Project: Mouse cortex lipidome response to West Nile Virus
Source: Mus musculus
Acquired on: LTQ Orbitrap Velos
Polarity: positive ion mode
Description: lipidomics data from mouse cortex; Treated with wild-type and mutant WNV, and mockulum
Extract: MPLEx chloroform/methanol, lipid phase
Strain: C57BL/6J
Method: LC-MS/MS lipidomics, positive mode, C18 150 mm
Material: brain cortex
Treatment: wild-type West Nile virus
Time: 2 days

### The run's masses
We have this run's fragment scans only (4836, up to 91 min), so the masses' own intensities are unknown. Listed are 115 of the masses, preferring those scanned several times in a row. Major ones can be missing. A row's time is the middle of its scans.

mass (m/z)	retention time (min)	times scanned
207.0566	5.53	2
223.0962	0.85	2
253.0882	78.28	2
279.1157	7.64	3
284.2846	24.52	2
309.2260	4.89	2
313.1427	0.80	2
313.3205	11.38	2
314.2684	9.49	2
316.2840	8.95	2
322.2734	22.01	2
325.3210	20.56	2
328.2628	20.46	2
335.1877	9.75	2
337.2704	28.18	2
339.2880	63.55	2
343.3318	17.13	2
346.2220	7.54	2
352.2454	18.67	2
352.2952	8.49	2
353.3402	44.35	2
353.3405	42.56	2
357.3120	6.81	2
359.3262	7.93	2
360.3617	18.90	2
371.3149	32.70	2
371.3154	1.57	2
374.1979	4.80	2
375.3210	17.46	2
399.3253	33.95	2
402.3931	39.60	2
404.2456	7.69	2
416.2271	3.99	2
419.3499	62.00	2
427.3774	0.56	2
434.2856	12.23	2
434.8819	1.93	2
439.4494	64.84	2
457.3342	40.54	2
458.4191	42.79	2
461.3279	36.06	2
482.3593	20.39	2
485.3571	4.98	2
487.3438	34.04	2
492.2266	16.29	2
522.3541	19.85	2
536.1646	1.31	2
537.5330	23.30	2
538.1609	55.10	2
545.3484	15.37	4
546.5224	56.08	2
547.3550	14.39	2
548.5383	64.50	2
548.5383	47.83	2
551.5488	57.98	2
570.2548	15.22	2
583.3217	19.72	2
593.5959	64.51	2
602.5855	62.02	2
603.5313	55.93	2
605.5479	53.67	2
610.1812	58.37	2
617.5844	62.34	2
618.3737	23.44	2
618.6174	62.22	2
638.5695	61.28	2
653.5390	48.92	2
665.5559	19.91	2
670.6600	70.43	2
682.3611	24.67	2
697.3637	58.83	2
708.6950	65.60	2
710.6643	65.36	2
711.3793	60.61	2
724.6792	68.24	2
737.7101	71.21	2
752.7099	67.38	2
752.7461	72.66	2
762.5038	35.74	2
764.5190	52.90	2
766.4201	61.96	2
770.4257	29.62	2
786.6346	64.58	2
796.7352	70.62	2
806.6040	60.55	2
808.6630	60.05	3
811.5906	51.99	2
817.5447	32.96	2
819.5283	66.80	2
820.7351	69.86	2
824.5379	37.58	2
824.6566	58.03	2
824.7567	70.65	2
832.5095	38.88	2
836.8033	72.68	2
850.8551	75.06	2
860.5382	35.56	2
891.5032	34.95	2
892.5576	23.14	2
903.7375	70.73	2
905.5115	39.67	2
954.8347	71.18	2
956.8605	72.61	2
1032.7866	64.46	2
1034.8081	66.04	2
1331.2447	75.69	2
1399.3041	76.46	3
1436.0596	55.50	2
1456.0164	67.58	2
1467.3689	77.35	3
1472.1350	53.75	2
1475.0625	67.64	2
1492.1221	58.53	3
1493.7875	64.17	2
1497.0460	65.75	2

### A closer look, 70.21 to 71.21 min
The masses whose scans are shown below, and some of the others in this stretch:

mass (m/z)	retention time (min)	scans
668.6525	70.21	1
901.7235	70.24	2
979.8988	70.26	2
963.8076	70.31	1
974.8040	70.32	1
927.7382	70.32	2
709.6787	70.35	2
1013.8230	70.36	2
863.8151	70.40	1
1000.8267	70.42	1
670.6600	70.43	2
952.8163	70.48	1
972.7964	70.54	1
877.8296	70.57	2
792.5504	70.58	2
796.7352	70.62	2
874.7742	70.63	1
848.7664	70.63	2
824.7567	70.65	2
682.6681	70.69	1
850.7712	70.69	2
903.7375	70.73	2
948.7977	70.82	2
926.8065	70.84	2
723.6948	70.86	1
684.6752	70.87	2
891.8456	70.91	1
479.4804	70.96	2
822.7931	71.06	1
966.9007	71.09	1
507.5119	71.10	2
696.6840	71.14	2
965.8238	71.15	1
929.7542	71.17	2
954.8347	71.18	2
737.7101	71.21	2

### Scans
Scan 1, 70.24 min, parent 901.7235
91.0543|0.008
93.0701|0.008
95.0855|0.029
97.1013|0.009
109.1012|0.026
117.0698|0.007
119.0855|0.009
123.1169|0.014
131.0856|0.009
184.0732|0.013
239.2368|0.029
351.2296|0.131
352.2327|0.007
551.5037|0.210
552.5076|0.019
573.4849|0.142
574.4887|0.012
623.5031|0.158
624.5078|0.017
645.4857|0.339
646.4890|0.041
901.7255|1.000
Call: Tentative composition C57H98NaO6+.
Peaks: m/z 95.0855 C7H11+ | m/z 109.1012 C8H13+ | m/z 123.1169 C9H15+ | m/z 239.2368 C16H31O+ | m/z 351.2296 C22H32NaO2+ | m/z 551.5037 C35H67O4+ | m/z 645.4857 C41H66NaO4+ | m/z 901.7255 C57H98NaO6+ (precursor)

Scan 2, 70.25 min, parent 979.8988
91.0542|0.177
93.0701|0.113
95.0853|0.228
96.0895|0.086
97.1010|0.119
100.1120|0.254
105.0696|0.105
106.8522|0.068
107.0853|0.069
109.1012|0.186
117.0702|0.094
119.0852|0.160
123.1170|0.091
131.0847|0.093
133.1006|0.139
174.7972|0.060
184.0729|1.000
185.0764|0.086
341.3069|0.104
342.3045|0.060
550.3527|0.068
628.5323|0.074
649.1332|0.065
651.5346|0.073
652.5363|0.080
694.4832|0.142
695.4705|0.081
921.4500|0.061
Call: Fragments with one fitting formula: 133.1006 C10H13+, 131.0847 C10H11+, 123.1170 C9H15+, 119.0852 C9H11+, 117.0702 C9H9+, 109.1012 C8H13+, 107.0853 C8H11+, 105.0696 C8H9+, 100.1120 C6H14N+, 97.1010 C7H13+, 95.0853 C7H11+, 93.0701 C7H9+, 91.0542 C7H7+. Possible markers: 91.0542 (benzyl or tropylium). No formula scored well. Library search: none.

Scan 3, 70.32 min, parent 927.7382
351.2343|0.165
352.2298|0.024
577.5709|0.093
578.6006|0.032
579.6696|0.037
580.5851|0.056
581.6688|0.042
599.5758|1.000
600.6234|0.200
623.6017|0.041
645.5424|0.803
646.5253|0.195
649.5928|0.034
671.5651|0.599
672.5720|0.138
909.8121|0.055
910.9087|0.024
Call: Tentative composition C59H100NaO6+.
Peaks: m/z 577.5709 C42H73+

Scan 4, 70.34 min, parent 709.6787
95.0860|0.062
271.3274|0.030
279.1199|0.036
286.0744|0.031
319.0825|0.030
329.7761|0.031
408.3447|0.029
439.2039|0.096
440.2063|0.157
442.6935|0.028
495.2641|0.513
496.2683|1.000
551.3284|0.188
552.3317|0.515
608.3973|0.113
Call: Tentative composition C44H89N2O4+. This ion alone may not settle the call. Much of the strong signal is not assigned to this ion.

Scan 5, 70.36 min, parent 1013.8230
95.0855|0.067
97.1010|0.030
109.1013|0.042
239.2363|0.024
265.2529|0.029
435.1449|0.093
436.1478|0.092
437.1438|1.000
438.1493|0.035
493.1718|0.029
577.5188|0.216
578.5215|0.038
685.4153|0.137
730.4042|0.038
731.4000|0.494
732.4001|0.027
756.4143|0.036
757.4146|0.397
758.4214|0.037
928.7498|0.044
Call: Tentative composition C65H109N2O6+. This ion alone may not settle the call.

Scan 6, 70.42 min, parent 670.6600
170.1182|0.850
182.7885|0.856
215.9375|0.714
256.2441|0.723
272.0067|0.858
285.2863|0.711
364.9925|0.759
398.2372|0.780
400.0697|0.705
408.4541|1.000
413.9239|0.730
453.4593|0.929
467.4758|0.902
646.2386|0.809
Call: Tentative composition C42H86NO4+. What was isolated is the M+2 isotope of that ion.

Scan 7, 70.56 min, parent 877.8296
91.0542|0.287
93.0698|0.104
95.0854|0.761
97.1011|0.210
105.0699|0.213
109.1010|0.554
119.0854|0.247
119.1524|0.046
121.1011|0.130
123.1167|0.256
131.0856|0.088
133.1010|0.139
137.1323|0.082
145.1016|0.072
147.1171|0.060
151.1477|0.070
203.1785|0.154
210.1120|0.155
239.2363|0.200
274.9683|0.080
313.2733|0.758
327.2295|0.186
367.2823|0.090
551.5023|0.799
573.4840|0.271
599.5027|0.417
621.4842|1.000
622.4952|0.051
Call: Tentative composition C55H109N2O5+. This ion alone may not settle the call.
Peaks: m/z 91.0542 C7H7+ | m/z 93.0698 C7H9+ | m/z 95.0854 C7H11+ | m/z 97.1011 C7H13+ | m/z 105.0699 C8H9+ | m/z 109.1010 C8H13+ | m/z 119.0854 C9H11+ | m/z 121.1011 C9H13+ | m/z 123.1167 C9H15+ | m/z 131.0856 C10H11+ | m/z 133.1010 C10H13+ | m/z 137.1323 C10H17+ | m/z 145.1016 C11H13+ | m/z 147.1171 C11H15+ | m/z 151.1477 C11H19+ | m/z 203.1785 C15H23+ | m/z 210.1120 C11H16NO3+ | m/z 239.2363 C16H31O+ | m/z 313.2733 C19H37O3+ | m/z 367.2823 C22H39O4+ | m/z 551.5023 C35H67O4+

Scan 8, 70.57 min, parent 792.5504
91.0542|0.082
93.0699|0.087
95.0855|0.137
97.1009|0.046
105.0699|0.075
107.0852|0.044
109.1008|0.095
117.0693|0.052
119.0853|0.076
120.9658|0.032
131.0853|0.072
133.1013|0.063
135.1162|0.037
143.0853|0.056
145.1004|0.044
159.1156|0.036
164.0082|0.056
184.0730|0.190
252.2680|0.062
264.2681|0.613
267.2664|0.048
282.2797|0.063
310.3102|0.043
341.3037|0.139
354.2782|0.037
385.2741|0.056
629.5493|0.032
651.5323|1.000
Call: Composition C45H79NO8P+; not identified further. Likely class: Glycerophospholipids.
Peaks: m/z 91.0542 C7H7+ | m/z 93.0699 C7H9+ | m/z 95.0855 C7H11+ | m/z 97.1009 C7H13+ | m/z 105.0699 C8H9+ | m/z 107.0852 C8H11+ | m/z 109.1008 C8H13+ | m/z 117.0693 C9H9+ | m/z 119.0853 C9H11+ | m/z 131.0853 C10H11+ | m/z 133.1013 C10H13+ | m/z 143.0853 C11H11+ | m/z 145.1004 C11H13+ | m/z 184.0730 C5H15NO4P+ | m/z 252.2680 C17H34N+ | m/z 264.2681 C18H34N+ | m/z 282.2797 C18H36NO+ | m/z 310.3102 C20H40NO+ | m/z 341.3037 C21H41O3+ | m/z 385.2741 C25H37O3+

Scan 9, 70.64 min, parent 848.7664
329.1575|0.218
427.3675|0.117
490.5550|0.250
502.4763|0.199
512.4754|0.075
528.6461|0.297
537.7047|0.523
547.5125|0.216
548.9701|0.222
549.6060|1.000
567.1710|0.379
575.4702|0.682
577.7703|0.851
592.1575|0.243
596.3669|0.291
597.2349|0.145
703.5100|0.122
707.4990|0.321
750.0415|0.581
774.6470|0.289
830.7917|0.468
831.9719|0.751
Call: Composition C53H102NO6+; not identified further. A better scan would help confirm this.

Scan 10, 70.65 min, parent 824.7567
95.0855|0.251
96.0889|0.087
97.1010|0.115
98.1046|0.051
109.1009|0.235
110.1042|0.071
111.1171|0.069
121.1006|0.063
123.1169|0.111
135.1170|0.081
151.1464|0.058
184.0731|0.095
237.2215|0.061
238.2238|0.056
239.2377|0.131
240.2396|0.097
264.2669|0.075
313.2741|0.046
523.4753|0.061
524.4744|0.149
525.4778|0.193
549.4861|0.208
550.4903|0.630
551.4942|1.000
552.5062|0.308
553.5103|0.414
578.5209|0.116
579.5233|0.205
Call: Fragments with one fitting formula: 135.1170 C10H15+, 123.1169 C9H15+, 121.1006 C9H13+, 111.1171 C8H15+, 109.1009 C8H13+, 97.1010 C7H13+, 95.0855 C7H11+. No formula scored well. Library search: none.

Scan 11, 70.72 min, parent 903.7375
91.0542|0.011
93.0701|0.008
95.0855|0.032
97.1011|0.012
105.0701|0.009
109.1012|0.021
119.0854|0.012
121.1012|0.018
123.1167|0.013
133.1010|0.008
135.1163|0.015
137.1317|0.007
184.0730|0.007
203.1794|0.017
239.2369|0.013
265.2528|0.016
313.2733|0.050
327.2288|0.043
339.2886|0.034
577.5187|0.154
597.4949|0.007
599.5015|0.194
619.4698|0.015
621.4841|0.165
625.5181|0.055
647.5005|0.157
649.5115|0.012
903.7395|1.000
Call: Likely formula C57H100O6 ([M+Na]+, ion C57H100NaO6+). Likely class: Glycerolipids.
Peaks: m/z 91.0542 C7H7+ | m/z 93.0701 C7H9+ | m/z 95.0855 C7H11+ | m/z 97.1011 C7H13+ | m/z 105.0701 C8H9+ | m/z 109.1012 C8H13+ | m/z 119.0854 C9H11+ | m/z 121.1012 C9H13+ | m/z 123.1167 C9H15+ | m/z 133.1010 C10H13+ | m/z 135.1163 C10H15+ | m/z 203.1794 C15H23+ | m/z 239.2369 C16H31O+ | m/z 265.2528 C18H33O+ | m/z 313.2733 C19H37O3+ | m/z 327.2288 C20H32NaO2+ | m/z 339.2886 C21H39O3+ | m/z 619.4698 C39H64NaO4+ | m/z 621.4841 C39H66NaO4+ | m/z 647.5005 C41H68NaO4+ | m/z 903.7395 C57H100NaO6+ (precursor)

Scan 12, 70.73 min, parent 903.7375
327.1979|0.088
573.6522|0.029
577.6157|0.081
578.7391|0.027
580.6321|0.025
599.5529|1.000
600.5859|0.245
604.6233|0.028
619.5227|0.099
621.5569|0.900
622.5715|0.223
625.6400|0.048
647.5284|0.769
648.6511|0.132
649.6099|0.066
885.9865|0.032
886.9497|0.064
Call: Likely formula C57H100O6 ([M+Na]+, ion C57H100NaO6+). Likely class: Glycerolipids. A better scan would help confirm this.
Peaks: m/z 600.5859 C41H76O2+• | m/z 621.5569 C41H74NaO2+

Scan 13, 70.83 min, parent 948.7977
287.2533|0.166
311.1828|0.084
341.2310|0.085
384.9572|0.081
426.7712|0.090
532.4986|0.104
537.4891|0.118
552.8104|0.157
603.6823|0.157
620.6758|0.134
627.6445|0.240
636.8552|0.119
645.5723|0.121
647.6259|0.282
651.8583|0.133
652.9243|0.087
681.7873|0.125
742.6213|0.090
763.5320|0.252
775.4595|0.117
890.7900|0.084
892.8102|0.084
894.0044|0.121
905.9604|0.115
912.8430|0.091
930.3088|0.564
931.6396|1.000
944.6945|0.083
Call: Tentative composition C61H106NO6+.

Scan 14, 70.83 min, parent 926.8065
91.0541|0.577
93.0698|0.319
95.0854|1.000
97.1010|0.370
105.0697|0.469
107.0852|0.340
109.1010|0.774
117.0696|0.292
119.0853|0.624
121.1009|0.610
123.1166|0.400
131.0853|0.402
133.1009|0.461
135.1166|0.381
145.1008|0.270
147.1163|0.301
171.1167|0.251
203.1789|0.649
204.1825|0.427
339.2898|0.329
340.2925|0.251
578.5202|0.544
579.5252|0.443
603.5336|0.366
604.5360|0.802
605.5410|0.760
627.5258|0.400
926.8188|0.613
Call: Tentative composition C59H106NO6+.

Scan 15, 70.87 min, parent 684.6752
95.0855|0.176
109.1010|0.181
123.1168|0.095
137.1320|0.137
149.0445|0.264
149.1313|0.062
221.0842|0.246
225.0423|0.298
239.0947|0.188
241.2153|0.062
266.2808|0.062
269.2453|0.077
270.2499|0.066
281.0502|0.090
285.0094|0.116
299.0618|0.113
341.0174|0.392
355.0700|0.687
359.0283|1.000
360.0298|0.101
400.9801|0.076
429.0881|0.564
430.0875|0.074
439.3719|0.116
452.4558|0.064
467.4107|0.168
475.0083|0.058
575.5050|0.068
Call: Likely siloxane background ion.

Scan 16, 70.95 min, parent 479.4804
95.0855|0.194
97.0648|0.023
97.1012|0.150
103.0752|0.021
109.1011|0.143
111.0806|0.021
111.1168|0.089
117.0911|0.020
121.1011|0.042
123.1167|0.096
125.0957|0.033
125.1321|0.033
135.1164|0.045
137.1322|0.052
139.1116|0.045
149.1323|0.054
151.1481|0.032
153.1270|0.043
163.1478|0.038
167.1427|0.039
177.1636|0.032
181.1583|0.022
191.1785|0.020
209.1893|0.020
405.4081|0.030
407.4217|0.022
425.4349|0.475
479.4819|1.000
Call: Tentative composition C32H63O2+.
Peaks: m/z 95.0855 C7H11+ | m/z 97.0648 C6H9O+ | m/z 97.1012 C7H13+ | m/z 103.0752 C5H11O2+ | m/z 109.1011 C8H13+ | m/z 111.0806 C7H11O+ | m/z 111.1168 C8H15+ | m/z 117.0911 C6H13O2+ | m/z 121.1011 C9H13+ | m/z 123.1167 C9H15+ | m/z 125.0957 C8H13O+ | m/z 125.1321 C9H17+ | m/z 135.1164 C10H15+ | m/z 137.1322 C10H17+ | m/z 139.1116 C9H15O+ | m/z 149.1323 C11H17+ | m/z 151.1481 C11H19+ | m/z 153.1270 C10H17O+ | m/z 163.1478 C12H19+ | m/z 167.1427 C11H19O+ | m/z 177.1636 C13H21+ | m/z 181.1583 C12H21O+ | m/z 191.1785 C14H23+ | m/z 209.1893 C14H25O+ | m/z 405.4081 C28H53O+ loss of C4H10O | m/z 425.4349 C28H57O2+ loss of C4H6 | m/z 479.4819 C32H63O2+ (precursor)

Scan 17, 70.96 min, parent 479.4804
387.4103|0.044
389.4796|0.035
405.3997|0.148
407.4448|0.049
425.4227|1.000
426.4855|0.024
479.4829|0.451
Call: Tentative composition C32H63O2+. A better scan would help confirm this. Much of the strong signal is not assigned to this ion.

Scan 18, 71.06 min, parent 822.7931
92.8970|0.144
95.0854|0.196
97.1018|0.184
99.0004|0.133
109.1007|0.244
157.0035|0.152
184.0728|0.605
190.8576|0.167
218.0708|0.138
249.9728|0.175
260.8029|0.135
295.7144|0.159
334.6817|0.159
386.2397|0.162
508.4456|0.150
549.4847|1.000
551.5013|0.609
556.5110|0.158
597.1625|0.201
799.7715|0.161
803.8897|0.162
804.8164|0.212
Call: Fragments with one fitting formula: 109.1007 C8H13+, 97.1018 C7H13+, 95.0854 C7H11+. No formula scored well. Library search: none.

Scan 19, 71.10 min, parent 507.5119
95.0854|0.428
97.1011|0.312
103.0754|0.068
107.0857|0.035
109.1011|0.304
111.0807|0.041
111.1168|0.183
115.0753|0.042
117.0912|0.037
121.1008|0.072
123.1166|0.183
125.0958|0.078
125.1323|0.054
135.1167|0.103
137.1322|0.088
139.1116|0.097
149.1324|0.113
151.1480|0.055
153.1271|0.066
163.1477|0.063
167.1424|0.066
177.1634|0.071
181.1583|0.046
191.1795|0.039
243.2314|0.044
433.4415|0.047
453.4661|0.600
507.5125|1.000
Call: Tentative composition C34H67O2+.
Peaks: m/z 95.0854 C7H11+ | m/z 97.1011 C7H13+ | m/z 103.0754 C5H11O2+ | m/z 107.0857 C8H11+ | m/z 109.1011 C8H13+ | m/z 111.0807 C7H11O+ | m/z 111.1168 C8H15+ | m/z 115.0753 C6H11O2+ | m/z 117.0912 C6H13O2+ | m/z 121.1008 C9H13+ | m/z 123.1166 C9H15+ | m/z 125.0958 C8H13O+ | m/z 125.1323 C9H17+ | m/z 135.1167 C10H15+ | m/z 137.1322 C10H17+ | m/z 139.1116 C9H15O+ | m/z 149.1324 C11H17+ | m/z 151.1480 C11H19+ | m/z 153.1271 C10H17O+ | m/z 163.1477 C12H19+ | m/z 167.1424 C11H19O+ | m/z 177.1634 C13H21+ | m/z 181.1583 C12H21O+ | m/z 191.1795 C14H23+ | m/z 243.2314 C15H31O2+ | m/z 433.4415 C30H57O+ loss of C4H10O | m/z 453.4661 C30H61O2+ loss of C4H6 | m/z 507.5125 C34H67O2+ (precursor)

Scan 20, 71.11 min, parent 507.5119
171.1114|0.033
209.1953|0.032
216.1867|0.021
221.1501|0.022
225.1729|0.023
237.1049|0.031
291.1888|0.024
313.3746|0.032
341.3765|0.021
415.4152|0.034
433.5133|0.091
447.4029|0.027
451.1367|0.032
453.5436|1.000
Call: Tentative composition C34H67O2+. A better scan would help confirm this. Much of the strong signal is not assigned to this ion.

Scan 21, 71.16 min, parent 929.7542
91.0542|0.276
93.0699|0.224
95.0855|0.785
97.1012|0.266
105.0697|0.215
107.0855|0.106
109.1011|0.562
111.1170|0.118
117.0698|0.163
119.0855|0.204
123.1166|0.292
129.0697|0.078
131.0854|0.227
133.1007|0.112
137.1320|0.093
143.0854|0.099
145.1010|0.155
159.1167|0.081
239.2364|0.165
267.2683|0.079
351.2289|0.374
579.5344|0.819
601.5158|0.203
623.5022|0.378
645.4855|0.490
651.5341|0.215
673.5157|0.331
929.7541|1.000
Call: Tentative composition C59H102NaO6+.
Peaks: m/z 91.0542 C7H7+ | m/z 93.0699 C7H9+ | m/z 95.0855 C7H11+ | m/z 97.1012 C7H13+ | m/z 105.0697 C8H9+ | m/z 107.0855 C8H11+ | m/z 109.1011 C8H13+ | m/z 111.1170 C8H15+ | m/z 117.0698 C9H9+ | m/z 119.0855 C9H11+ | m/z 123.1166 C9H15+ | m/z 129.0697 C10H9+ | m/z 131.0854 C10H11+ | m/z 133.1007 C10H13+ | m/z 137.1320 C10H17+ | m/z 143.0854 C11H11+ | m/z 145.1010 C11H13+ | m/z 159.1167 C12H15+ | m/z 239.2364 C16H31O+ | m/z 267.2683 C18H35O+ | m/z 351.2289 C22H32NaO2+ | m/z 645.4855 C41H66NaO4+ | m/z 673.5157 C43H70NaO4+ | m/z 929.7541 C59H102NaO6+ (precursor)

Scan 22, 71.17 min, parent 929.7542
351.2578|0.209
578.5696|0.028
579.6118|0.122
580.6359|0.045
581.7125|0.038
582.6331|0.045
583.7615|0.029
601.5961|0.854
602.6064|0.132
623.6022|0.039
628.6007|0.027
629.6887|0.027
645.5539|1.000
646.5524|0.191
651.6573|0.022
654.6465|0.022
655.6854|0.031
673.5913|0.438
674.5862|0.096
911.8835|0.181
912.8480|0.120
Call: Composition C59H102NaO6+; not identified further. A better scan would help confirm this.

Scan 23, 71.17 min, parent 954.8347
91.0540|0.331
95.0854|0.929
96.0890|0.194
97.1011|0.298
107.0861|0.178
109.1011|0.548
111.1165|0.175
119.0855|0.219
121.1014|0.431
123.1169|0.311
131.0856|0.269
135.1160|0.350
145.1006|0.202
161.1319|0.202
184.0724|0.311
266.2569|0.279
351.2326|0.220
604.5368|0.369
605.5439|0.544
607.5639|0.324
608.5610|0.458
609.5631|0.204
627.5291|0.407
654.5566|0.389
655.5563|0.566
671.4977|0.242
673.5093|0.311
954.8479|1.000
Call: Fragments with one fitting formula: 161.1319 C12H17+, 145.1006 C11H13+, 135.1160 C10H15+, 131.0856 C10H11+, 123.1169 C9H15+, 121.1014 C9H13+, 119.0855 C9H11+, 111.1165 C8H15+, 109.1011 C8H13+, 107.0861 C8H11+, 97.1011 C7H13+, 95.0854 C7H11+, 91.0540 C7H7+. Possible markers: 91.0540 (benzyl or tropylium). No formula scored well. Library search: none.

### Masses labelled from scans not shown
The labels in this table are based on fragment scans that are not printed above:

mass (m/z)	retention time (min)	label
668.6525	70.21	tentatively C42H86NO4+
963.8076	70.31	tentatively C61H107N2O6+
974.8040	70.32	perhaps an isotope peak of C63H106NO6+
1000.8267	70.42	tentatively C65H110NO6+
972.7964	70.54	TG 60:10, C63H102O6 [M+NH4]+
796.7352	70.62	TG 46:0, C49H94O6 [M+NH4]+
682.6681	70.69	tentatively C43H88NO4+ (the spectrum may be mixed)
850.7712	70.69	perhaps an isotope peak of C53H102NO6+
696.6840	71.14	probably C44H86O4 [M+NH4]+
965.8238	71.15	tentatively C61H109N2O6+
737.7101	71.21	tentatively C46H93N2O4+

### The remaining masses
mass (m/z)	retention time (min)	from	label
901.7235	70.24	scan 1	tentatively C57H98NaO6+
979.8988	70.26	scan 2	unlabelled
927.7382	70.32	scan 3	tentatively C59H100NaO6+
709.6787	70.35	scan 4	tentatively C44H89N2O4+ (the spectrum may be mixed)
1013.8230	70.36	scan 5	tentatively C65H109N2O6+
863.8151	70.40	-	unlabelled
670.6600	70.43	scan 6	perhaps an isotope peak of C42H86NO4+
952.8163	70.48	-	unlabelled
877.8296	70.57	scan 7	tentatively C55H109N2O5+
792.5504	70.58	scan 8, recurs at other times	C45H79NO8P+ (perhaps background, or a peak's tail)
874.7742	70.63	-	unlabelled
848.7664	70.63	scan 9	probably C53H102NO6+
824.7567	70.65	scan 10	unlabelled
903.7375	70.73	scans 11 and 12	probably C57H100O6 [M+Na]+
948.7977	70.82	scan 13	tentatively C61H106NO6+
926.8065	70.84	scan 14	perhaps an isotope peak of C59H106NO6+
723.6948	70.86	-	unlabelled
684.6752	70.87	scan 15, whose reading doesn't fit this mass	unlabelled
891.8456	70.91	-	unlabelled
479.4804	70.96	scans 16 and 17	tentatively C32H63O2+
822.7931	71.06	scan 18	unlabelled
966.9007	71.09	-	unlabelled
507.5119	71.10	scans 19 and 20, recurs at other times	tentatively C34H67O2+ (perhaps background, or a peak's tail)
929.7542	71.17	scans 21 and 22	tentatively C59H102NaO6+
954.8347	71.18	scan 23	unlabelled